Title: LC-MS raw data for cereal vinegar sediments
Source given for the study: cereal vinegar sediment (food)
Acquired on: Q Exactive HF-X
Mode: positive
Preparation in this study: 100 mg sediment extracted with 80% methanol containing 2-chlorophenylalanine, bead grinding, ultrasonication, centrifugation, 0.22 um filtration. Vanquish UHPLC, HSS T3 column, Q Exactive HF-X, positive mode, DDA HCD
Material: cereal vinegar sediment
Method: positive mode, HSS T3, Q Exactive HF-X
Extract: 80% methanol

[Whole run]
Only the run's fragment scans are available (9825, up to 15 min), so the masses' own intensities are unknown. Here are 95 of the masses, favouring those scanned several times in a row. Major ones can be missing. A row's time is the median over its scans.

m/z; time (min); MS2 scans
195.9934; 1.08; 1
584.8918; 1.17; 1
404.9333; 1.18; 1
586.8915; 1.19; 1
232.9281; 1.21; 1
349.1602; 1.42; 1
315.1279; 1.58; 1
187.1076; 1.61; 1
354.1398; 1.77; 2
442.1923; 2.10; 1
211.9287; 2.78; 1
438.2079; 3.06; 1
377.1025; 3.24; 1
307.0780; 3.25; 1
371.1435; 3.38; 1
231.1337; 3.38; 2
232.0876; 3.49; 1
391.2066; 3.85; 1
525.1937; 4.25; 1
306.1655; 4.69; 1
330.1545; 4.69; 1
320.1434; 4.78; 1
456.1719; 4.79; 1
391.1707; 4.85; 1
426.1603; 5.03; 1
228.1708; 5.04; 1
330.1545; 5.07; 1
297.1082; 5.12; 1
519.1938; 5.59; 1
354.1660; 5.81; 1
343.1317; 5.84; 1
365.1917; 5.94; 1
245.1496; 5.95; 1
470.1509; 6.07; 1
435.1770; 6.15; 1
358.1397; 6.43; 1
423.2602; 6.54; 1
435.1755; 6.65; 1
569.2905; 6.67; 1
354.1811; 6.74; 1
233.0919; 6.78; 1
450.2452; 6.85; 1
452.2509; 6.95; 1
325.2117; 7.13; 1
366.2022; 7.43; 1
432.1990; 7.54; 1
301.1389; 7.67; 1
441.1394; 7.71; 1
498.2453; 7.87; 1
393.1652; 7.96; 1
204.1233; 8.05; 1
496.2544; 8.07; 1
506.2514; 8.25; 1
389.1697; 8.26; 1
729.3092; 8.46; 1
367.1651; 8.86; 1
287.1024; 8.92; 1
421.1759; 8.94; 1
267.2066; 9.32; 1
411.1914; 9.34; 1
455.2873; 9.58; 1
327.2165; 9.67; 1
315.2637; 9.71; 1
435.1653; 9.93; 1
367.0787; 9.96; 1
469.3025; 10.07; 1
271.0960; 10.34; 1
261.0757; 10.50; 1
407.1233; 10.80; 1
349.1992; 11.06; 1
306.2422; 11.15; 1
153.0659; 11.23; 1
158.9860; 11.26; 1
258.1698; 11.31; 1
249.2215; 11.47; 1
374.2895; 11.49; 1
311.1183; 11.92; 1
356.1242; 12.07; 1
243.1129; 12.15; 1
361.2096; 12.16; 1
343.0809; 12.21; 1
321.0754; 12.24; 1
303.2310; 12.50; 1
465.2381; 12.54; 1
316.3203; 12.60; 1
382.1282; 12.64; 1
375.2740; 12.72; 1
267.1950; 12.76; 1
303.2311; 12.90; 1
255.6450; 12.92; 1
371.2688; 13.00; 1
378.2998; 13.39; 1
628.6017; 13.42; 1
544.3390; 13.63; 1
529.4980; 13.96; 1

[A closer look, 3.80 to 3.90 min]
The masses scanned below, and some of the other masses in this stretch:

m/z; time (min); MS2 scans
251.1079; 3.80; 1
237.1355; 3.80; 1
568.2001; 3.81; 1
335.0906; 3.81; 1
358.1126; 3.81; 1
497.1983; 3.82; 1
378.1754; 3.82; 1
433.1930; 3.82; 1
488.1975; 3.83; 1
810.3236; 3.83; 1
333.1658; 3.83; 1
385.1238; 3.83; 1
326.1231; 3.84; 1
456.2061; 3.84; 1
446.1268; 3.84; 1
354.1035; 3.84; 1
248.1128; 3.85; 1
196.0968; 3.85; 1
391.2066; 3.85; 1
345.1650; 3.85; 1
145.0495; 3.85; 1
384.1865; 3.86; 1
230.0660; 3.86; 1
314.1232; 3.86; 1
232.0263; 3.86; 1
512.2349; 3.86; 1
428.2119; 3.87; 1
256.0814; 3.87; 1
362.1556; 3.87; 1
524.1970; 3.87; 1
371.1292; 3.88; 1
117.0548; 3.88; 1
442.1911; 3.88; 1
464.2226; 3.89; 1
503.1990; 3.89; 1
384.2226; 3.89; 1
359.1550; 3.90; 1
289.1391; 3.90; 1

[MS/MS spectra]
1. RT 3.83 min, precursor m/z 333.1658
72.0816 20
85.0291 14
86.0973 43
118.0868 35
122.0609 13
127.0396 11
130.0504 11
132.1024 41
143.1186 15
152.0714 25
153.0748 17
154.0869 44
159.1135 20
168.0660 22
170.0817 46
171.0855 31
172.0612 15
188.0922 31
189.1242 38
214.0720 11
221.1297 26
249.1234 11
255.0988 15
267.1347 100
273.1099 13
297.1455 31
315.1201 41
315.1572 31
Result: Tentative composition C14H25N2O7+. (p = 0.54).
Peaks:
- 315.1572 C14H23N2O6+
- 297.1455 C14H21N2O5+
- 273.1099 C11H17N2O6+
- 267.1347 C13H19N2O4+
- 255.0988 C11H15N2O5+
- 221.1297 C12H17N2O2+
- 214.0720 C9H12NO5+
- 189.1242 C8H17N2O3+
- 188.0922 C8H14NO4+
- 172.0612 C7H10NO4+
- 170.0817 C8H12NO3+
- 168.0660 C8H10NO3+
- 159.1135 C7H15N2O2+
- 154.0869 C8H12NO2+
- 152.0714 C8H10NO2+
- 143.1186 C7H15N2O+
- 132.1024 C6H14NO2+
- 130.0504 C5H8NO3+
- 127.0396 C6H7O3+
- 122.0609 C7H8NO+
- 118.0868 C5H12NO2+
- 86.0973 C5H12N+
- 85.0291 C4H5O2+
- 72.0816 C4H10N+

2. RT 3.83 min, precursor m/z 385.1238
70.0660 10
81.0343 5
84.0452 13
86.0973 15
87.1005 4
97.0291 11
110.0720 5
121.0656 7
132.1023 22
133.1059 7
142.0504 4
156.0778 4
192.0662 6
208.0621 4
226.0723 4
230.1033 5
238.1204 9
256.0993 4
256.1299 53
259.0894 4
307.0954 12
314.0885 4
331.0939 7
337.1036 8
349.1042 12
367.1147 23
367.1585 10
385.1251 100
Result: Tentative composition C16H21N2O9+. (p = 0.53).
Peaks:
- 385.1251 C16H21N2O9+ precursor
- 367.1147 C16H19N2O8+
- 349.1042 C16H17N2O7+
- 337.1036 C15H17N2O7+
- 331.0939 C16H15N2O6+
- 314.0885 C13H16NO8+
- 238.1204 C13H18O4+•
- 230.1033 C10H16NO5+
- 226.0723 C10H12NO5+
- 208.0621 C10H10NO4+
- 192.0662 C10H10NO3+
- 142.0504 C6H8NO3+
- 132.1023 C6H14NO2+
- 121.0656 C8H9O+
- 97.0291 C5H5O2+
- 86.0973 C5H12N+
- 84.0452 C4H6NO+
- 81.0343 C5H5O+
- 70.0660 C4H8N+

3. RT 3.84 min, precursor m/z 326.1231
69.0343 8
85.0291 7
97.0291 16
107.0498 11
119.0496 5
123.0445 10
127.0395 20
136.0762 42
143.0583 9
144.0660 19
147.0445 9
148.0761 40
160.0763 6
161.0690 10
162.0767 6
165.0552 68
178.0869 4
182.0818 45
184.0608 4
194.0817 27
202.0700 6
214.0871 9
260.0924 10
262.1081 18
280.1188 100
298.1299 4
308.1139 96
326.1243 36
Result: Composition C15H20NO7+; not identified further. (p = 1.00). Likely class: Carboxylic acids and derivatives.
Peaks:
- 326.1243 C15H20NO7+ precursor
- 308.1139 C15H18NO6+
- 280.1188 C14H18NO5+
- 262.1081 C14H16NO4+
- 260.0924 C14H14NO4+
- 214.0871 C13H12NO2+
- 194.0817 C10H12NO3+
- 184.0608 C8H10NO4+
- 182.0818 C9H12NO3+
- 178.0869 C10H12NO2+
- 165.0552 C9H9O3+
- 162.0767 C6H12NO4+
- 160.0763 C10H10NO+
- 148.0761 C9H10NO+
- 147.0445 C9H7O2+
- 144.0660 C6H10NO3+
- 136.0762 C8H10NO+
- 127.0395 C6H7O3+
- 123.0445 C7H7O2+
- 119.0496 C8H7O+
- 107.0498 C7H7O+
- 97.0291 C5H5O2+
- 85.0291 C4H5O2+
- 69.0343 C4H5O+

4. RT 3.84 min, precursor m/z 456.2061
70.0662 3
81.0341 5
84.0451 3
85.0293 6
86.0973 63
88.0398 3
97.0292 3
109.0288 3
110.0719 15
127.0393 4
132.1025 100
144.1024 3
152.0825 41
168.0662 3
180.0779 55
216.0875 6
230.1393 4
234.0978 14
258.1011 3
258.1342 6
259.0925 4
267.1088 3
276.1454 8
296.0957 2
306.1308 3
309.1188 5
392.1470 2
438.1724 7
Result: Ion C18H34NO12+, likely [M+H]+ of C18H33NO12; structure open. (p = 0.88).
Peaks:
- 309.1188 C12H21O9+
- 276.1454 C12H22NO6+
- 258.1342 C12H20NO5+
- 234.0978 C9H16NO6+
- 216.0875 C9H14NO5+
- 132.1025 C6H14NO2+
- 127.0393 C6H7O3+
- 86.0973 C5H12N+
- 85.0293 C4H5O2+
- 81.0341 C5H5O+

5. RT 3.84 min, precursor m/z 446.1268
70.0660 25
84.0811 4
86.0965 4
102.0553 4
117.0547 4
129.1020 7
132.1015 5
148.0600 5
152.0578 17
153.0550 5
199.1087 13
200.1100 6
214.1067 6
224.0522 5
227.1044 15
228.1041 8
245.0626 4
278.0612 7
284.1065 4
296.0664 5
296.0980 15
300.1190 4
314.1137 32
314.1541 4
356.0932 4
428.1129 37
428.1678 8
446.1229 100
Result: Small ions: 153.0550 C8H9O3+, 117.0547 C5H9O3+, 102.0553 C4H8NO2+, 86.0965 C5H12N+, 84.0811 C5H10N+, 70.0660 C4H8N+. Possible markers: 70.0660 (proline immonium).

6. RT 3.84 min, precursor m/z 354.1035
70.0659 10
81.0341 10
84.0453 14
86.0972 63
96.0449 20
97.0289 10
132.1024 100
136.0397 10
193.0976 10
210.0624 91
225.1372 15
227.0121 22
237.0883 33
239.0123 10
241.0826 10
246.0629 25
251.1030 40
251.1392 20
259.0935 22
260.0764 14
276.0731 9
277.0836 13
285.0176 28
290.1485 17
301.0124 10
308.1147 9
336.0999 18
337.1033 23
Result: Small ions: 132.1024 C6H14NO2+, 97.0289 C5H5O2+, 96.0449 C5H6NO+, 86.0972 C5H12N+, 84.0453 C4H6NO+, 81.0341 C5H5O+, 70.0659 C4H8N+. Possible markers: 86.0972 (leucine or isoleucine immonium).

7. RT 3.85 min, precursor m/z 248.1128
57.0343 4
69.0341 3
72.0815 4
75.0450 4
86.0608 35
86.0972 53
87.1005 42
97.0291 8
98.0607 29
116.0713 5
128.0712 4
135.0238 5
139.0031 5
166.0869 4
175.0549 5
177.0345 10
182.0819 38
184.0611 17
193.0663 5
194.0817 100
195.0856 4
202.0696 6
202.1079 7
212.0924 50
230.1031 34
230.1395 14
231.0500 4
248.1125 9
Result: Ion C10H18NO6+, likely [M+H]+ of C10H17NO6; structure open. (p = 0.87).
Chance of each structure for C10H17NO6 [M+H]+:
- 1-[(2,3,4,5-tetrahydroxyoxan-2-yl)methyl]pyrrolidin-2-one, O=C1CCCN1CC1(O)OCC(O)C(O)C1O (24%)
- O=C1CCCN1CC1(O)OC(CO)C(O)C1O (in silico) (9%)
- none of these (67%)
Peaks:
- 248.1125 C10H18NO6+ precursor
- 230.1031 C10H16NO5+
- 212.0924 C10H14NO4+
- 202.1079 C9H16NO4+
- 194.0817 C10H12NO3+
- 184.0611 C8H10NO4+
- 182.0819 C9H12NO3+
- 128.0712 C6H10NO2+
- 116.0713 C5H10NO2+
- 98.0607 C5H8NO+
- 97.0291 C5H5O2+
- 86.0972 C5H12N+
- 86.0608 C4H8NO+
- 75.0450 C3H7O2+
- 72.0815 C4H10N+
- 57.0343 C3H5O+

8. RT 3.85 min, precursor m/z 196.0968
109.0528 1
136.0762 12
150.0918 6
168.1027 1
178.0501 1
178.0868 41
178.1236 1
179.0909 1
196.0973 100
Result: Composition C10H14NO3+; not identified further. (p = 1.00).
Peaks:
- 196.0973 C10H14NO3+ precursor
- 178.0868 C10H12NO2+
- 150.0918 C9H12NO+
- 136.0762 C8H10NO+

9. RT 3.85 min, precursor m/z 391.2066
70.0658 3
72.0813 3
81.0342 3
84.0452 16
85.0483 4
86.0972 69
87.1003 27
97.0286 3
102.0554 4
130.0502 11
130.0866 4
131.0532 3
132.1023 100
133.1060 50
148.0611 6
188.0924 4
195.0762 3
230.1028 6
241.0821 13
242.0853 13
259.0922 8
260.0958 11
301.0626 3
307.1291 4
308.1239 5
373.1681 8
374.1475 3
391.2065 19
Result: Small ions: 148.0611 C5H10NO4+, 132.1023 C6H14NO2+, 130.0502 C5H8NO3+, 86.0972 C5H12N+, 84.0452 C4H6NO+. Possible markers: 86.0972 (leucine or isoleucine immonium), 84.0452 (glutamate or glutamine fragment).

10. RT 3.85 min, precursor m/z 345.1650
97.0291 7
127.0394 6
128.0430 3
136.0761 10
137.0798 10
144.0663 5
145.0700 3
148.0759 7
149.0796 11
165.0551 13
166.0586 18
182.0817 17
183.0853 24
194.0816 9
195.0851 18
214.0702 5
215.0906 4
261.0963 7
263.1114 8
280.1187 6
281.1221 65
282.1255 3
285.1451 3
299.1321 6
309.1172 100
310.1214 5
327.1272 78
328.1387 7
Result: Small ions: 144.0663 C6H10NO3+, 136.0761 C8H10NO+, 127.0394 C6H7O3+, 97.0291 C5H5O2+.

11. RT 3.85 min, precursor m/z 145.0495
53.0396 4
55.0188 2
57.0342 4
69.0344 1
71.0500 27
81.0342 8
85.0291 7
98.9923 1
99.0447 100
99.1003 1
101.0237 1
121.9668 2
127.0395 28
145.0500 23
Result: Composition C6H9O4+; not identified further. (p = 1.00).
Peaks:
- 145.0500 C6H9O4+ precursor
- 127.0395 C6H7O3+
- 99.0447 C5H7O2+
- 85.0291 C4H5O2+
- 81.0342 C5H5O+
- 71.0500 C4H7O+

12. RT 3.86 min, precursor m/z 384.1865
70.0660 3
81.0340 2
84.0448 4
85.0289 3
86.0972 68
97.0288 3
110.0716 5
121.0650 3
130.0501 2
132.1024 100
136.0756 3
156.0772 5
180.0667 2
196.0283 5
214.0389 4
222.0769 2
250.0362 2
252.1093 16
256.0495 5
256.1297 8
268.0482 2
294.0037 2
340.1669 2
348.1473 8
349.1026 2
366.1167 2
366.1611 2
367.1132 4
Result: Tentative composition C15H30NO10+. This ion alone may not settle the call. (p = 0.64).
Peaks:
- 252.1093 C9H18NO7+
- 132.1024 C6H14NO2+
- 86.0972 C5H12N+

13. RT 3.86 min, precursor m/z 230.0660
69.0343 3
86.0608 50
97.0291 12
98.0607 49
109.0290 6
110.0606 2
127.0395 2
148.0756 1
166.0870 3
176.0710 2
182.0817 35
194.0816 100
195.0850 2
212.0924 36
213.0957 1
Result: Small ions: 109.0290 C6H5O2+, 98.0607 C5H8NO+, 97.0291 C5H5O2+, 86.0608 C4H8NO+.

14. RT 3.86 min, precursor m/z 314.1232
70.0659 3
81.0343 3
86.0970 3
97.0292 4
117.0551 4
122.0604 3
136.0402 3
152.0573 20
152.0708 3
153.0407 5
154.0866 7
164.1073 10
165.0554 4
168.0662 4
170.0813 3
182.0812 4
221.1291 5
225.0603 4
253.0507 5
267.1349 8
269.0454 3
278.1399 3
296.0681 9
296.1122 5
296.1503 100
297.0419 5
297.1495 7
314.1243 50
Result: Composition C14H20NO7+; not identified further. This ion alone may not settle the call. Some main peaks are unassigned, so the spectrum may be mixed.

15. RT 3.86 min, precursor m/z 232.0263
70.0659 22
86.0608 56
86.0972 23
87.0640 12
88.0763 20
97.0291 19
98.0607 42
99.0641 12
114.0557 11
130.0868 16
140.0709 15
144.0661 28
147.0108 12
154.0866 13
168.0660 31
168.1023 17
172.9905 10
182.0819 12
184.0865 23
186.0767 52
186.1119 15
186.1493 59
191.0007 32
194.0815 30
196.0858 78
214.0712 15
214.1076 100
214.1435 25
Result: Small ions: 168.0660 C8H10NO3+, 144.0661 C6H10NO3+, 140.0709 C7H10NO2+, 114.0557 C5H8NO2+, 98.0607 C5H8NO+, 97.0291 C5H5O2+, 86.0608 C4H8NO+, 70.0659 C4H8N+. Possible markers: 70.0659 (proline immonium).

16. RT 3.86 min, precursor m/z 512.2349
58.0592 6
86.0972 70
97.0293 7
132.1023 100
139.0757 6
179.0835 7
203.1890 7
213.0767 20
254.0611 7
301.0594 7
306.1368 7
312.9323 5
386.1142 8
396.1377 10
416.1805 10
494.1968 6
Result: Small ions: 132.1023 C6H14NO2+, 97.0293 C5H5O2+, 86.0972 C5H12N+. Possible markers: 86.0972 (leucine or isoleucine immonium).

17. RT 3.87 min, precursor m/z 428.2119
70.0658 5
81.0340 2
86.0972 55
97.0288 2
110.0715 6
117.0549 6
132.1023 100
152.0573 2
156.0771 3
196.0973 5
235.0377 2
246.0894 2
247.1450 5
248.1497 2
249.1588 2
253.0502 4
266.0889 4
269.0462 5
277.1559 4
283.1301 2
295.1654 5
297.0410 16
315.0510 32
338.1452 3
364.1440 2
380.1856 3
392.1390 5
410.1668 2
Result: Small ions: 132.1023 C6H14NO2+, 117.0549 C5H9O3+, 110.0715 C5H8N3+, 86.0972 C5H12N+, 70.0658 C4H8N+. Possible markers: 86.0972 (leucine or isoleucine immonium).

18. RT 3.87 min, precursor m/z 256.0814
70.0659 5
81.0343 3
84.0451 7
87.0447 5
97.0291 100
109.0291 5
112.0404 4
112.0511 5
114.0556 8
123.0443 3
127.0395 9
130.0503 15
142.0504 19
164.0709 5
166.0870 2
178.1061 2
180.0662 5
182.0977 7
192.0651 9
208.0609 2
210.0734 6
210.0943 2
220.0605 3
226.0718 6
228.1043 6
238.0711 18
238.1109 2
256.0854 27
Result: Composition C11H14NO6+; not identified further. (p = 0.99). Likely class: Carboxylic acids and derivatives.
Peaks:
- 256.0854 C11H14NO6+ precursor
- 238.0711 C11H12NO5+
- 226.0718 C10H12NO5+
- 180.0662 C9H10NO3+
- 164.0709 C9H10NO2+
- 142.0504 C6H8NO3+
- 130.0503 C5H8NO3+
- 127.0395 C6H7O3+
- 114.0556 C5H8NO2+
- 112.0404 C5H6NO2+
- 109.0291 C6H5O2+
- 97.0291 C5H5O2+
- 87.0447 C4H7O2+
- 84.0451 C4H6NO+
- 70.0659 C4H8N+

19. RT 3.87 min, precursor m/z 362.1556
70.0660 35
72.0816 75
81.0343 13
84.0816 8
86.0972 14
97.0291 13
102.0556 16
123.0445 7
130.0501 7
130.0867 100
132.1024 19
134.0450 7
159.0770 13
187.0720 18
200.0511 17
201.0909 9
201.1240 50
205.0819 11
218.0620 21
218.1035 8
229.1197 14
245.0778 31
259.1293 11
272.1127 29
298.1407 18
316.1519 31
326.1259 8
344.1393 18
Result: Ion C14H24N3O8+, likely [M+H]+ of C14H23N3O8; structure open. (p = 0.97).
Peaks:
- 316.1519 C13H22N3O6+
- 298.1407 C13H20N3O5+
- 259.1293 C11H19N2O5+
- 245.0778 C9H13N2O6+
- 229.1197 C10H17N2O4+
- 218.1035 C9H16NO5+
- 218.0620 C3H12N3O8+
- 205.0819 C7H13N2O5+
- 201.1240 C9H17N2O3+
- 187.0720 C7H11N2O4+
- 159.0770 C6H11N2O3+
- 134.0450 C4H8NO4+
- 132.1024 C6H14NO2+
- 130.0867 C6H12NO2+
- 130.0501 C5H8NO3+
- 123.0445 C7H7O2+
- 102.0556 C4H8NO2+
- 97.0291 C5H5O2+
- 86.0972 C5H12N+
- 84.0816 C5H10N+
- 81.0343 C5H5O+
- 72.0816 C4H10N+
- 70.0660 C4H8N+

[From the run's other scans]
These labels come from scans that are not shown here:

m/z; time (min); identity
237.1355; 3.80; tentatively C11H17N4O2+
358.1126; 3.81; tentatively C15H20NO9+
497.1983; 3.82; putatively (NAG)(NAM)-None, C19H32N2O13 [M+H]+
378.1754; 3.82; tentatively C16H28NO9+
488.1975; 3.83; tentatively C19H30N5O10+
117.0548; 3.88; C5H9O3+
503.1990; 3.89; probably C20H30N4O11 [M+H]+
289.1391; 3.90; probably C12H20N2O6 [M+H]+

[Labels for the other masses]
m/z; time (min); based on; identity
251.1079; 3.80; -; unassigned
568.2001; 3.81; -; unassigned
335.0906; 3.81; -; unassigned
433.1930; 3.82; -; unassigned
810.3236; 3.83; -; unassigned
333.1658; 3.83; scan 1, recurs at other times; tentatively C14H25N2O7+ (perhaps background, or a peak's tail)
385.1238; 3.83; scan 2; tentatively C16H21N2O9+
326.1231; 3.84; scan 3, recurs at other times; C15H20NO7+ (perhaps background, or a peak's tail)
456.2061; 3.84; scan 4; probably C18H33NO12 [M+H]+
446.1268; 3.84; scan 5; unassigned
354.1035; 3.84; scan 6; unassigned
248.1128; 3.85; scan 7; probably C10H17NO6 [M+H]+
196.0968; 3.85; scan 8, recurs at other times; C10H14NO3+ (perhaps background, or a peak's tail)
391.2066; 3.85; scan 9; unassigned
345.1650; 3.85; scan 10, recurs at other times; unassigned (perhaps background, or a peak's tail)
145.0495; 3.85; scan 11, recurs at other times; C6H9O4+ (perhaps background, or a peak's tail)
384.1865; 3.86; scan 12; tentatively C15H30NO10+
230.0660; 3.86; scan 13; unassigned
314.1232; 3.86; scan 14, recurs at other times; probably C14H20NO7+ (the spectrum may be mixed) (perhaps background, or a peak's tail)
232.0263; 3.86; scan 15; unassigned
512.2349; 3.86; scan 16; unassigned
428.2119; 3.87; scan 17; unassigned
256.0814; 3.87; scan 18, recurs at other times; C11H14NO6+ (perhaps background, or a peak's tail)
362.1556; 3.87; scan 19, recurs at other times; probably C14H23N3O8 [M+H]+ (perhaps background, or a peak's tail)
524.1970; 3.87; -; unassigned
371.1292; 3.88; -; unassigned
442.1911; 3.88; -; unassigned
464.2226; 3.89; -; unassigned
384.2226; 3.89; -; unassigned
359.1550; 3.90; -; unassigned